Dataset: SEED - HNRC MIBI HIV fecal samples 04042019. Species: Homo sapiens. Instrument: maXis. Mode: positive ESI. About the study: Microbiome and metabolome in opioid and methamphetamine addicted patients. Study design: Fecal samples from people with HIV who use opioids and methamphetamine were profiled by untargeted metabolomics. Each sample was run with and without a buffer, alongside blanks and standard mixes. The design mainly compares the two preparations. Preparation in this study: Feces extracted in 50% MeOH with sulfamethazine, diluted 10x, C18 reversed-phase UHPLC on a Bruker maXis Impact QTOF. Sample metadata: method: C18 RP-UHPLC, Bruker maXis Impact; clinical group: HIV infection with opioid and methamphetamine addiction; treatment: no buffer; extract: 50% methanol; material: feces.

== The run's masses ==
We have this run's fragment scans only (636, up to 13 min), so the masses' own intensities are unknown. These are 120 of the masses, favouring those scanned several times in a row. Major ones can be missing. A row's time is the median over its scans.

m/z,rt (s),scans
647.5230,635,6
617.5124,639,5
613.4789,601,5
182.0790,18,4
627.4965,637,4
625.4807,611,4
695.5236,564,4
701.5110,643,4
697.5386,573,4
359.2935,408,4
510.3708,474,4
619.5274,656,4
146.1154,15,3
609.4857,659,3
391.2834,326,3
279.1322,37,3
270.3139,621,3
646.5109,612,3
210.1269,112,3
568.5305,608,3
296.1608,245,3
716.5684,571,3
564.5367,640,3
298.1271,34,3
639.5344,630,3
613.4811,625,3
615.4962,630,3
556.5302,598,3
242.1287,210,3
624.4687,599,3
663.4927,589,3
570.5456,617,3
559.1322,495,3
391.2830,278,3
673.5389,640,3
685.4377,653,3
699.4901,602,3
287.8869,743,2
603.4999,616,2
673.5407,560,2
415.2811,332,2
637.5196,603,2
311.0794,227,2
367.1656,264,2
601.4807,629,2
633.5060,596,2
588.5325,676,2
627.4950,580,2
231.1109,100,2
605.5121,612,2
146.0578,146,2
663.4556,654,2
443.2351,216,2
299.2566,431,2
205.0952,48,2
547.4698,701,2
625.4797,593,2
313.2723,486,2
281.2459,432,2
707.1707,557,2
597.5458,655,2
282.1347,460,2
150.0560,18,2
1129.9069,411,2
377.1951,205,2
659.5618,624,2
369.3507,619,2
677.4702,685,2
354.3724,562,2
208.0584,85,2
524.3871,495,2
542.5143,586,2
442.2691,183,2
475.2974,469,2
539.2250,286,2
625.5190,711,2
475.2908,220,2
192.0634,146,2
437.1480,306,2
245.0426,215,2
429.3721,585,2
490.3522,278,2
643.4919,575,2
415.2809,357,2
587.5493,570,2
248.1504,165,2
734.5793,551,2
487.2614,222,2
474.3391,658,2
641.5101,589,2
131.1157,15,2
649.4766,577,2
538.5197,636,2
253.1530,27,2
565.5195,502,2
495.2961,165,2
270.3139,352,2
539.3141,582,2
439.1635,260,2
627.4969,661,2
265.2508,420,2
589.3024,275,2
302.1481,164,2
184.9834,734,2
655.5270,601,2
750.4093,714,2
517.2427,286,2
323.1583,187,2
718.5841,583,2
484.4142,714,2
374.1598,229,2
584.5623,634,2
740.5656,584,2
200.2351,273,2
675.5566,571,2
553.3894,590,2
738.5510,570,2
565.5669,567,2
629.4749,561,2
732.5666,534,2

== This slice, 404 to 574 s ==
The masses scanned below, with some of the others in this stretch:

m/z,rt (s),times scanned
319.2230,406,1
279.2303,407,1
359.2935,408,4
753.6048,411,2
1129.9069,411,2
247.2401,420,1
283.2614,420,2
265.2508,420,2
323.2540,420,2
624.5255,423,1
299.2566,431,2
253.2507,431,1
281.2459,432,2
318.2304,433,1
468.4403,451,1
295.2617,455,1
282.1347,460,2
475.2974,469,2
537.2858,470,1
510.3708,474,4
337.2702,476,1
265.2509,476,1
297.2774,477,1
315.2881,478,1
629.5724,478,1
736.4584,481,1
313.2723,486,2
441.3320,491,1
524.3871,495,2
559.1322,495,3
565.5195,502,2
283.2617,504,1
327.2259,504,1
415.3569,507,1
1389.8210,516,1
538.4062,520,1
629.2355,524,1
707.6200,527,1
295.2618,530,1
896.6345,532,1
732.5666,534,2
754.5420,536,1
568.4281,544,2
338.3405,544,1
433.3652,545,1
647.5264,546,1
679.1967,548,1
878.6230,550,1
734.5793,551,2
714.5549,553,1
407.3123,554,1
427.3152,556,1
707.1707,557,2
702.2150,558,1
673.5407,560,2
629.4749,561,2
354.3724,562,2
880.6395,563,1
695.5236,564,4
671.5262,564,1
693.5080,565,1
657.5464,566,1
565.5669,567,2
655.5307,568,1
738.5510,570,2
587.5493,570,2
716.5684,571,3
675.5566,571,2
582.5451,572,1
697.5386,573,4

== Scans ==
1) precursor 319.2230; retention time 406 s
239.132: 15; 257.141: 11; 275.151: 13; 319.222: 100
Ion formula C18H32NaO3+; adduct and structure open. Another ion of the same compound would help confirm this.

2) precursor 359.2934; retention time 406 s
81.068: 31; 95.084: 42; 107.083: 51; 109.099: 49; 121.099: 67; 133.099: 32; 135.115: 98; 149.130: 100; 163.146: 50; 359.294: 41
Ion formula C24H39O2+; adduct and structure open.
Peak formulas, by exact mass:
- m/z 359.294 precursor
- m/z 163.146 C12H19+
- m/z 149.130 C11H17+
- m/z 135.115 C10H15+
- m/z 133.099 C10H13+
- m/z 121.099 C9H13+
- m/z 109.099 C8H13+
- m/z 107.083 C8H11+
- m/z 95.084 C7H11+
- m/z 81.068 C6H9+

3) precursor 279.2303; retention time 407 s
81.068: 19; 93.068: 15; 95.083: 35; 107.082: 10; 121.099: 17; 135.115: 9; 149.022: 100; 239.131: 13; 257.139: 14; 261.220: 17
Ion formula C18H31O2+; adduct and structure open. Some main peaks are unassigned, so the spectrum may be mixed.

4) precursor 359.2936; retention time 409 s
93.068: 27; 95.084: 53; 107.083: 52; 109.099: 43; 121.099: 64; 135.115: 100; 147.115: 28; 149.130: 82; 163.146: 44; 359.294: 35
Ion formula C24H39O2+; adduct and structure open.
Peak formulas, by exact mass:
- m/z 359.294 precursor
- m/z 163.146 C12H19+
- m/z 149.130 C11H17+
- m/z 147.115 C11H15+
- m/z 135.115 C10H15+
- m/z 121.099 C9H13+
- m/z 109.099 C8H13+
- m/z 107.083 C8H11+
- m/z 95.084 C7H11+
- m/z 93.068 C7H9+

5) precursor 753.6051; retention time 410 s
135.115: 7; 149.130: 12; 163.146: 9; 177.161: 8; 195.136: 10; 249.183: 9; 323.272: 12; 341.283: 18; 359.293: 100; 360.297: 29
Ion formula C48H81O6+; adduct and structure open. Class: Steroids and steroid derivatives.
Peak formulas, by exact mass:
- m/z 359.293 C24H39O2+
- m/z 341.283 C24H37O+
- m/z 323.272 C24H35+
- m/z 249.183 C16H25O2+
- m/z 195.136 C12H19O2+
- m/z 177.161 C13H21+
- m/z 163.146 C12H19+
- m/z 149.130 C11H17+
- m/z 135.115 C10H15+

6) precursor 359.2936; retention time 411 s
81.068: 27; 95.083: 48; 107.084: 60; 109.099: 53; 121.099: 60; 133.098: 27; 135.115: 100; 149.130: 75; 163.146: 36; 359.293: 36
Ion formula C24H39O2+; adduct and structure open.
Peak formulas, by exact mass:
- m/z 359.293 precursor
- m/z 163.146 C12H19+
- m/z 149.130 C11H17+
- m/z 135.115 C10H15+
- m/z 133.098 C10H13+
- m/z 121.099 C9H13+
- m/z 109.099 C8H13+
- m/z 107.084 C8H11+
- m/z 95.083 C7H11+
- m/z 81.068 C6H9+

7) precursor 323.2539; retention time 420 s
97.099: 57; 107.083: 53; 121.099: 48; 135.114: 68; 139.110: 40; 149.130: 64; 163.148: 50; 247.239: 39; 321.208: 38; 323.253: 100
Best ion formula, uncertain: C18H36NaO3+.
Peak formulas, by exact mass:
- m/z 323.253 precursor
- m/z 163.148 C12H19+
- m/z 149.130 C11H17+
- m/z 139.110 C9H15O+
- m/z 121.099 C9H13+
- m/z 97.099 C7H13+
Candidates for C18H36O3 [M+Na]+, with the chance of each:
- 18-hydroxyoctadecanoic acid, O=C(O)CCCCCCCCCCCCCCCCCO 0.24
- 10(S)-Hydroxyoctadecanoic acid, CCCCCCCCC(O)CCCCCCCCC(=O)O 0.11
- 9-hydroxy-octadecanoate, CCCCCCCCCC(O)CCCCCCCC(=O)O 0.04
- 11-Hydroxystearic acid, CCCCCCCC(O)CCCCCCCCCC(=O)O 0.04
- not listed 0.57

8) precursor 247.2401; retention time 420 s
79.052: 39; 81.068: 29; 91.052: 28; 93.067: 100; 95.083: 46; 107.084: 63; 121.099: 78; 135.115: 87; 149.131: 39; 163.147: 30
Ion formula C18H31+; adduct and structure open.
Peak formulas, by exact mass:
- m/z 163.147 C12H19+
- m/z 149.131 C11H17+
- m/z 135.115 C10H15+
- m/z 121.099 C9H13+
- m/z 107.084 C8H11+
- m/z 95.083 C7H11+
- m/z 91.052 C7H7+
- m/z 81.068 C6H9+
- m/z 79.052 C6H7+

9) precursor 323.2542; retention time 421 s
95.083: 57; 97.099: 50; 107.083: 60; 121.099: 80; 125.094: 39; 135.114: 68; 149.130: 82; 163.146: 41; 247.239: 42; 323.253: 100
Best ion formula, uncertain: C18H36NaO3+.
Peak formulas, by exact mass:
- m/z 323.253 precursor
- m/z 247.239 C18H31+
- m/z 163.146 C12H19+
- m/z 149.130 C11H17+
- m/z 97.099 C7H13+
Candidates for C18H36O3 [M+Na]+, with the chance of each:
- 18-hydroxyoctadecanoic acid, O=C(O)CCCCCCCCCCCCCCCCCO 0.24
- 10(S)-Hydroxyoctadecanoic acid, CCCCCCCCC(O)CCCCCCCCC(=O)O 0.11
- 9-hydroxy-octadecanoate, CCCCCCCCCC(O)CCCCCCCC(=O)O 0.04
- 11-Hydroxystearic acid, CCCCCCCC(O)CCCCCCCCCC(=O)O 0.04
- not listed 0.57

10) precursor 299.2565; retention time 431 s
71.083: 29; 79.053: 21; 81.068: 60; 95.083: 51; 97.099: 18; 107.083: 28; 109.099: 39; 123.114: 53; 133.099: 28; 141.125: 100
Tentatively 10-Oxooctadecanoic acid, CCCCCCCCC(=O)CCCCCCCCC(=O)O (C18H34O3, [M+H]+). Class: Fatty Acyls.
Peak formulas, by exact mass:
- m/z 141.125 C9H17O+
- m/z 133.099 C10H13+
- m/z 123.114 C9H15+
- m/z 109.099 C8H13+
- m/z 107.083 C8H11+
- m/z 97.099 C7H13+
- m/z 95.083 C7H11+
- m/z 81.068 C6H9+
- m/z 79.053 C6H7+
- m/z 71.083 C5H11+
Candidates for C18H34O3 [M+H]+, with the chance of each:
- 10-Oxooctadecanoic acid, CCCCCCCCC(=O)CCCCCCCCC(=O)O 0.65
- not listed 0.35

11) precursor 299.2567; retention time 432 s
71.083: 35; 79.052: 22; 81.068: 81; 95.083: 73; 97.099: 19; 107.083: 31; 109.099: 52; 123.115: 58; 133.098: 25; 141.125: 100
Tentatively 10-Oxooctadecanoic acid, CCCCCCCCC(=O)CCCCCCCCC(=O)O (C18H34O3, [M+H]+).
Peak formulas, by exact mass:
- m/z 141.125 C9H17O+
- m/z 133.098 C10H13+
- m/z 123.115 C9H15+
- m/z 109.099 C8H13+
- m/z 107.083 C8H11+
- m/z 97.099 C7H13+
- m/z 95.083 C7H11+
- m/z 81.068 C6H9+
- m/z 79.052 C6H7+
- m/z 71.083 C5H11+
Candidates for C18H34O3 [M+H]+, with the chance of each:
- 10-Oxooctadecanoic acid, CCCCCCCCC(=O)CCCCCCCCC(=O)O 0.65
- not listed 0.35

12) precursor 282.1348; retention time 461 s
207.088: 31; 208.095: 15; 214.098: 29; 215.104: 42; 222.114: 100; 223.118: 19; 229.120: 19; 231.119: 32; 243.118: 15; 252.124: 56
Mass differences fit CH2O to 252.124, C2H4O2 to 222.114.

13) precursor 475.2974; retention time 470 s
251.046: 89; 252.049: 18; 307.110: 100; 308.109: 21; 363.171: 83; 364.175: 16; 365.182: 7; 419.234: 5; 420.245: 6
Likely formula C28H43O4P ([M+H]+, ion C28H44O4P+).

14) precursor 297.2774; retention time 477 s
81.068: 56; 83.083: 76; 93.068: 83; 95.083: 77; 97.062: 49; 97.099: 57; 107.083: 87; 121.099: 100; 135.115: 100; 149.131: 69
Ion formula C19H37O2+; adduct and structure open.
Peak formulas, by exact mass:
- m/z 149.131 C11H17+
- m/z 135.115 C10H15+
- m/z 121.099 C9H13+
- m/z 107.083 C8H11+
- m/z 97.099 C7H13+
- m/z 97.062 C6H9O+
- m/z 95.083 C7H11+
- m/z 93.068 C7H9+
- m/z 83.083 C6H11+
- m/z 81.068 C6H9+

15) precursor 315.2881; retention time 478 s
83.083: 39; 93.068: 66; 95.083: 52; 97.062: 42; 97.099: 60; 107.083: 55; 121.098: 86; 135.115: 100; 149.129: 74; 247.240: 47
Likely formula C19H38O3 ([M+H]+, ion C19H39O3+). Class: Fatty Acyls.
Peak formulas, by exact mass:
- m/z 247.240 C18H31+
- m/z 149.129 C11H17+
- m/z 135.115 C10H15+
- m/z 121.098 C9H13+
- m/z 107.083 C8H11+
- m/z 97.099 C7H13+
- m/z 97.062 C6H9O+
- m/z 95.083 C7H11+
- m/z 93.068 C7H9+
- m/z 83.083 C6H11+

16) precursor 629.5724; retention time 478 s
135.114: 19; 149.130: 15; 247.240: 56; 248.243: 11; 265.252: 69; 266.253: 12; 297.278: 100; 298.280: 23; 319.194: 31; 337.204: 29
Ion formula C38H77O6+; adduct and structure open.
Peak formulas, by exact mass:
- m/z 297.278 C19H37O2+
- m/z 265.252 C18H33O+
- m/z 247.240 C18H31+
- m/z 149.130 C11H17+
- m/z 135.114 C10H15+

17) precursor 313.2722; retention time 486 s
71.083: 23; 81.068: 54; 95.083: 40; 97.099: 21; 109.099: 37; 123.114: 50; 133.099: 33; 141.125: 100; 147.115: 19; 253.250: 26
Ion formula C19H37O3+; adduct and structure open.
Peak formulas, by exact mass:
- m/z 253.250 C17H33O+
- m/z 147.115 C11H15+
- m/z 141.125 C9H17O+
- m/z 133.099 C10H13+
- m/z 123.114 C9H15+
- m/z 109.099 C8H13+
- m/z 97.099 C7H13+
- m/z 95.083 C7H11+
- m/z 81.068 C6H9+
- m/z 71.083 C5H11+

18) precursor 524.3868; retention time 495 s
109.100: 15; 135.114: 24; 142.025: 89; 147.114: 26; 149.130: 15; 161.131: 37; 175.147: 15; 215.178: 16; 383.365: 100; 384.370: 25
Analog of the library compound (CC(C)CCCC(C)C1CCC2C3CC=C4CC(OP(=O)(O)OCCN)CCC4(C)C3CCC12C); mass difference +14.0157, +CH2. Formula C30H54NO4P, [M+H]+. Likely change: one more CH2 (methylated form or homolog). Treat the relationship as a lead only.
Peak formulas, by exact mass:
- m/z 383.365 C28H47+
- m/z 215.178 C16H23+
- m/z 175.147 C13H19+
- m/z 161.131 C12H17+
- m/z 149.130 C11H17+
- m/z 147.114 C11H15+
- m/z 142.025 C2H9NO4P+
- m/z 135.114 C10H15+
- m/z 109.100 C8H13+

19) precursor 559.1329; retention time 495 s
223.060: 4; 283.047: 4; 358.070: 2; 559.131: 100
Likely siloxane background ion. This scan alone may not settle the call.

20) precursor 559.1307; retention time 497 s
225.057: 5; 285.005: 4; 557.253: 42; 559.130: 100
Likely siloxane background ion. This scan alone may not settle the call.

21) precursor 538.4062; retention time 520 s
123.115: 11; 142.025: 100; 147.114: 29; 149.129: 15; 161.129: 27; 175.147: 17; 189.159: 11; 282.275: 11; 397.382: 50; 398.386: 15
Likely formula C31H56NO4P ([M+H]+, ion C31H57NO4P+).
Peak formulas, by exact mass:
- m/z 397.382 C29H49+
- m/z 282.275 C18H36NO+
- m/z 175.147 C13H19+
- m/z 161.129 C12H17+
- m/z 147.114 C11H15+
- m/z 142.025 C2H9NO4P+
- m/z 123.115 C9H15+

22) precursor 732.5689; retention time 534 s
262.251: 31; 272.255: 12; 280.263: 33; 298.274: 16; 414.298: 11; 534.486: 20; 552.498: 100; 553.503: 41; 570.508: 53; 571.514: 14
Likely formula C44H77NO7 ([M+H]+, ion C44H78NO7+). This scan alone may not settle the call.
Peak formulas, by exact mass:
- m/z 534.486 C34H64NO3+
- m/z 414.298 C26H40NO3+
- m/z 280.263 C18H34NO+
- m/z 272.255 C16H34NO2+
- m/z 262.251 C18H32N+
Candidates for C44H77NO7 [M+H]+, with the chance of each:
- CCCCCCC(O)CCCCCCCCCCC(=O)OC1CCC2(C)C(CCC3C2CC(O)C2(C)C(C(C)CCC(=O)NCC(=O)O)CCC32)C1 (in silico) 0.12
- not listed 0.88

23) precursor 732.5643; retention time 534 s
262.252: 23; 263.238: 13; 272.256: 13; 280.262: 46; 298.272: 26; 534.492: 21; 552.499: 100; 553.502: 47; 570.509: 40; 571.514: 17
Ion formula C40H78NO10+; adduct and structure open.
Peak formulas, by exact mass:
- m/z 298.272 C18H36NO2+
- m/z 280.262 C18H34NO+
- m/z 272.256 C16H34NO2+
- m/z 262.252 C18H32N+

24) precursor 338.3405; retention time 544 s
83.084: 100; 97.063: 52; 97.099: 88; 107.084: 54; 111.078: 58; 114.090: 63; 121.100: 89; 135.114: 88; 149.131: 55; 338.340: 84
Lipid FA 22:1 amide (C22H43NO, [M+H]+), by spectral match.
Peak formulas, by exact mass:
- m/z 338.340 precursor
- m/z 149.131 C11H17+
- m/z 135.114 C10H15+
- m/z 121.100 C9H13+
- m/z 114.090 C6H12NO+
- m/z 107.084 C8H11+
- m/z 97.099 C7H13+
- m/z 97.063 C6H9O+
- m/z 83.084 C6H11+

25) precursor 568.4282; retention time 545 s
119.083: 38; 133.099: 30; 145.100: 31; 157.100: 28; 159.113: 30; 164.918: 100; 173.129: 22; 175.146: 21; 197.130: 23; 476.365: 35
Low-mass fragments fit 157.100 C12H13+, 145.100 C11H13+.

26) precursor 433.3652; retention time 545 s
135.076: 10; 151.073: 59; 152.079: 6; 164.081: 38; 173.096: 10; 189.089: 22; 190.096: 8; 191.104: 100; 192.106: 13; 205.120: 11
Best ion formula, uncertain: C28H49O3+.
Peak formulas, by exact mass:
- m/z 205.120 C13H17O2+
- m/z 191.104 C12H15O2+
- m/z 189.089 C12H13O2+
- m/z 173.096 C12H13O+
- m/z 151.073 C9H11O2+
Candidates for C28H48O3 [M+H]+, with the chance of each:
- 13'-Hydroxy-gamma-tocopherol, Cc1c(O)cc2c(c1C)OC(C)(CCCC(C)CCCC(C)CCCC(C)CO)CC2 0.10
- Cc1c(O)cc2c(c1C)OC(C)(CCCC(C)CCCC(C)CCCC(C)C)C(O)C2 (in silico) 0.03
- Cc1cc(O)c(C)c2c1OC(C)(CCCC(C)CCCC(C)CCCC(C)CO)CC2 (in silico) 0.03
- not listed 0.84

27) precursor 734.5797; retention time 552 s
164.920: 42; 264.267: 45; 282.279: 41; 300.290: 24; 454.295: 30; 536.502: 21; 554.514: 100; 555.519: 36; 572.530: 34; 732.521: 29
Best ion formula, uncertain: C40H80NO10+.

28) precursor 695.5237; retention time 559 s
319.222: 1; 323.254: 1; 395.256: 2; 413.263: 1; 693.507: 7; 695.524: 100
Formula candidates: C44H71O6+, score 0.18.

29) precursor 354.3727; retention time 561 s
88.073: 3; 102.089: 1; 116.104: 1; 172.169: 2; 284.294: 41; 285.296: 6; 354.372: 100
Likely formula C23H47NO ([M+H]+, ion C23H48NO+).
Peak formulas, by exact mass:
- m/z 354.372 precursor
- m/z 284.294 C18H38NO+
- m/z 88.073 C4H10NO+

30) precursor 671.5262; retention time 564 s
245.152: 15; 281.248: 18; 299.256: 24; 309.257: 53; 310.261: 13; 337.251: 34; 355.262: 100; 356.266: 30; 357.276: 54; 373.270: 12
Likely formula C42H70O6 ([M+H]+, ion C42H71O6+).
Peak formulas, by exact mass:
- m/z 373.270 C24H37O3+
- m/z 357.276 C24H37O2+
- m/z 355.262 C24H35O2+
- m/z 337.251 C24H33O+
- m/z 309.257 C23H33+
- m/z 299.256 C18H35O3+
- m/z 245.152 C16H21O2+

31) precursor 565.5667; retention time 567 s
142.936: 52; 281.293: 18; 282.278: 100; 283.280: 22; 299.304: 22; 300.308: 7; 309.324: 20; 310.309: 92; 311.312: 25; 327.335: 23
Likely N-[2-(hexadecanoylamino)ethyl]octadecanamide, CCCCCCCCCCCCCCCCCC(=O)NCCNC(=O)CCCCCCCCCCCCCCC or a close isomer (C36H72N2O2, [M+H]+).
Peak formulas, by exact mass:
- m/z 327.335 C20H43N2O+
- m/z 310.309 C20H40NO+
- m/z 309.324 C20H41N2+
- m/z 299.304 C18H39N2O+
- m/z 282.278 C18H36NO+
- m/z 281.293 C18H37N2+

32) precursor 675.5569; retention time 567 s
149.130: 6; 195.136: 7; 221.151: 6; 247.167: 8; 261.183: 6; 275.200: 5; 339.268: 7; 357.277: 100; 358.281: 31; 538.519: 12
Likely formula C42H74O6 ([M+H]+, ion C42H75O6+).
Peak formulas, by exact mass:
- m/z 357.277 C24H37O2+
- m/z 275.200 C18H27O2+
- m/z 261.183 C17H25O2+
- m/z 247.167 C16H23O2+
- m/z 221.151 C14H21O2+
- m/z 195.136 C12H19O2+
- m/z 149.130 C11H17+
Candidates for C42H74O6 [M+H]+, with the chance of each:
- CCCCCCC(O)CCCCCCCCCCC(=O)OC1CCC2(C)C(CCC3C2CC(O)C2(C)C(C(C)CCC(=O)O)CCC32)C1 (in silico) 0.08
- CCCCCCC(O)CCCCCCCCCCC(=O)OC1CCC2(C)C(C1)CC(O)C1C2CCC2(C)C(C(C)CCC(=O)O)CCC12 (in silico) 0.06
- not listed 0.86

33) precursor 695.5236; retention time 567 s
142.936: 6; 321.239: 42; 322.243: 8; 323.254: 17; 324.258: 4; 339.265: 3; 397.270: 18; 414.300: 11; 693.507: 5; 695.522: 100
Best ion formula, uncertain: C42H72NaO6+. This scan alone may not settle the call.

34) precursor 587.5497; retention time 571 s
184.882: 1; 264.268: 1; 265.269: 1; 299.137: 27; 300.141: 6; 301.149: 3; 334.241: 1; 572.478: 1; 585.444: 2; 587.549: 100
Comes out with scan 31, and the two masses fit one molecule, C36H72N2O2, as [M+H]+ there and [M+Na]+ here. Without that clue: Likely inorganic or metal-containing ion. This scan alone may not settle the call.

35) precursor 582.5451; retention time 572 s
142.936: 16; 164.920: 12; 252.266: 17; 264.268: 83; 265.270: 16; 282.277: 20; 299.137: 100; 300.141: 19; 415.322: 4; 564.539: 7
Best ion formula, uncertain: C36H72NO4+. Some main peaks are unassigned, so the spectrum may be mixed.

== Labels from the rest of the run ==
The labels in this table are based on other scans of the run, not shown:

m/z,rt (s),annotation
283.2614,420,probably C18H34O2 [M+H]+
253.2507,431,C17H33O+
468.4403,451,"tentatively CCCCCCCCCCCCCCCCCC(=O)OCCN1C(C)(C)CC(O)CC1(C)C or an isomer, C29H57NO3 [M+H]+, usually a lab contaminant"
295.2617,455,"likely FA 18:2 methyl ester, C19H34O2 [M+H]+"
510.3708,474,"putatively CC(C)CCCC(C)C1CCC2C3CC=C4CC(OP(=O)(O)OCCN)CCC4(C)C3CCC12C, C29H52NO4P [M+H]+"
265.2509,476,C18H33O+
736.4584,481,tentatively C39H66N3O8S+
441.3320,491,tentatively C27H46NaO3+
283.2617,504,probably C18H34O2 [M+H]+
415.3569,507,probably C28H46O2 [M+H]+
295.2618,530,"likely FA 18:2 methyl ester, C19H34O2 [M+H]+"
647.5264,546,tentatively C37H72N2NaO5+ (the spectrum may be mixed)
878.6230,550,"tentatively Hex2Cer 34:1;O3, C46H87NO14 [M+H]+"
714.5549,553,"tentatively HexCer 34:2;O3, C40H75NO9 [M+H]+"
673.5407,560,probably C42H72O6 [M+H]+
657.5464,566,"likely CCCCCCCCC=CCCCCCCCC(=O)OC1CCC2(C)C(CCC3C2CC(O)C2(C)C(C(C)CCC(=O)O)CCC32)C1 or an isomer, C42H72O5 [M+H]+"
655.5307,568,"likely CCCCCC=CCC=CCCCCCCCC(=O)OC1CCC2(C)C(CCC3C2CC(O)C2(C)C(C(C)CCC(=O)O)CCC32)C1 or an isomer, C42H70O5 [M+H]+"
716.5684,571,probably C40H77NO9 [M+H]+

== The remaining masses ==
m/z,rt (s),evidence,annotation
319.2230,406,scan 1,probably C18H32NaO3+
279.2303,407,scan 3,probably C18H31O2+ (the spectrum may be mixed)
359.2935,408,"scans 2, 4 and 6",C24H39O2+
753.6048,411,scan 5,C48H81O6+
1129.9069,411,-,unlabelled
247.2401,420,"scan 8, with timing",probably [M+H-2H2O]+ of the molecule that gives 283.2614 (C18H34O2)
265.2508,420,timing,probably [M+H-H2O]+ of the molecule that gives 283.2614 (C18H34O2)
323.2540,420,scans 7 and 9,tentatively C18H36NaO3+
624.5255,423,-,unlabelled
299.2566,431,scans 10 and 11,"tentatively 10-Oxooctadecanoic acid, C18H34O3 [M+H]+"
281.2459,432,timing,probably [M+H-H2O]+ of the molecule that gives 299.2566 (tentatively 10-Oxooctadecanoic acid)
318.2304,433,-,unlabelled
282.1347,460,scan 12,unlabelled
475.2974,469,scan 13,probably C28H43O4P [M+H]+
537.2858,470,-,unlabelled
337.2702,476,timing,probably [M+Na]+ of the molecule that gives 315.2881 (C19H38O3)
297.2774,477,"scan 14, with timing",probably [M+H-H2O]+ of the molecule that gives 315.2881 (C19H38O3)
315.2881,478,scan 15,probably C19H38O3 [M+H]+
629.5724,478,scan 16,C38H77O6+
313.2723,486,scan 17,C19H37O3+
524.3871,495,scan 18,probably C30H54NO4P [M+H]+
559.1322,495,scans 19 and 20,probably a siloxane background ion
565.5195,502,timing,probably [2M+H]+ of the molecule that gives 283.2617 (C18H34O2)
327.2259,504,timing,probably [M+2Na-H]+ of the molecule that gives 283.2617 (C18H34O2)
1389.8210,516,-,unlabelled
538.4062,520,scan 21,probably C31H56NO4P [M+H]+
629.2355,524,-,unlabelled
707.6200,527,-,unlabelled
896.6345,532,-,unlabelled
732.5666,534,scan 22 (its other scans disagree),probably C44H77NO7 [M+H]+
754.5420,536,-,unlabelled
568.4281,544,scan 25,unlabelled
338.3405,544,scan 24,"putatively FA 22:1 amide, C22H43NO [M+H]+, usually a lab contaminant"
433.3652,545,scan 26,tentatively C28H49O3+
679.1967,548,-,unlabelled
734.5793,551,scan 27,tentatively C40H80NO10+
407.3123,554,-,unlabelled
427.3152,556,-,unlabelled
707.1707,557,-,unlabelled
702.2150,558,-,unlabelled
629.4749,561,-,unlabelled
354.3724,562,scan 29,probably C23H47NO [M+H]+
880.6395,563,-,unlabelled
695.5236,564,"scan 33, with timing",probably [M+Na]+ of the molecule that gives 673.5407 (C42H72O6)
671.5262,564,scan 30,probably C42H70O6 [M+H]+
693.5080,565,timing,probably [M+Na]+ of the molecule that gives 671.5262 (C42H70O6)
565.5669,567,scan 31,"likely N-[2-(hexadecanoylamino)ethyl]octadecanamide or an isomer, C36H72N2O2 [M+H]+, usually a lab contaminant"
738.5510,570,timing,probably [M+Na]+ of the molecule that gives 716.5684 (C40H77NO9)
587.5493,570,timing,"probably [M+Na]+ of the molecule that gives 565.5669 (likely N-[2-(hexadecanoylamino)ethyl]octadecanamide or an isomer), usually a lab contaminant"
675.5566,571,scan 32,probably C42H74O6 [M+H]+
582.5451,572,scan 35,tentatively C36H72NO4+ (the spectrum may be mixed)
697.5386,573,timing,probably [M+Na]+ of the molecule that gives 675.5566 (C42H74O6)

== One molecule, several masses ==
- At 420 s, 3 masses probably come from one molecule, C18H34O2: 283.2614 [M+H]+, 265.2508 [M+H-H2O]+ and 247.2401 [M+H-2H2O]+.
- At 431 s, 2 masses probably come from one molecule, tentatively 10-Oxooctadecanoic acid (C18H34O3): 299.2566 [M+H]+ and 281.2459 [M+H-H2O]+.
- At 478 s, 3 masses probably come from one molecule, C19H38O3: 315.2881 [M+H]+, 337.2702 [M+Na]+ and 297.2774 [M+H-H2O]+.
- At 504 s, 3 masses probably come from one molecule, C18H34O2: 283.2617 [M+H]+, 327.2259 [M+2Na-H]+ and 565.5195 [2M+H]+.
- At 560 s, 2 masses probably come from one molecule, C42H72O6: 673.5407 [M+H]+ and 695.5236 [M+Na]+.
- At 564 s, 2 masses probably come from one molecule, C42H70O6: 671.5262 [M+H]+ and 693.5080 [M+Na]+.
- At 567 s, 2 masses probably come from one molecule, likely N-[2-(hexadecanoylamino)ethyl]octadecanamide or an isomer (C36H72N2O2), usually a lab contaminant: 565.5669 [M+H]+ and 587.5493 [M+Na]+.
- At 571 s, 2 masses probably come from one molecule, C40H77NO9: 716.5684 [M+H]+ and 738.5510 [M+Na]+.
- At 571 s, 2 masses probably come from one molecule, C42H74O6: 675.5566 [M+H]+ and 697.5386 [M+Na]+.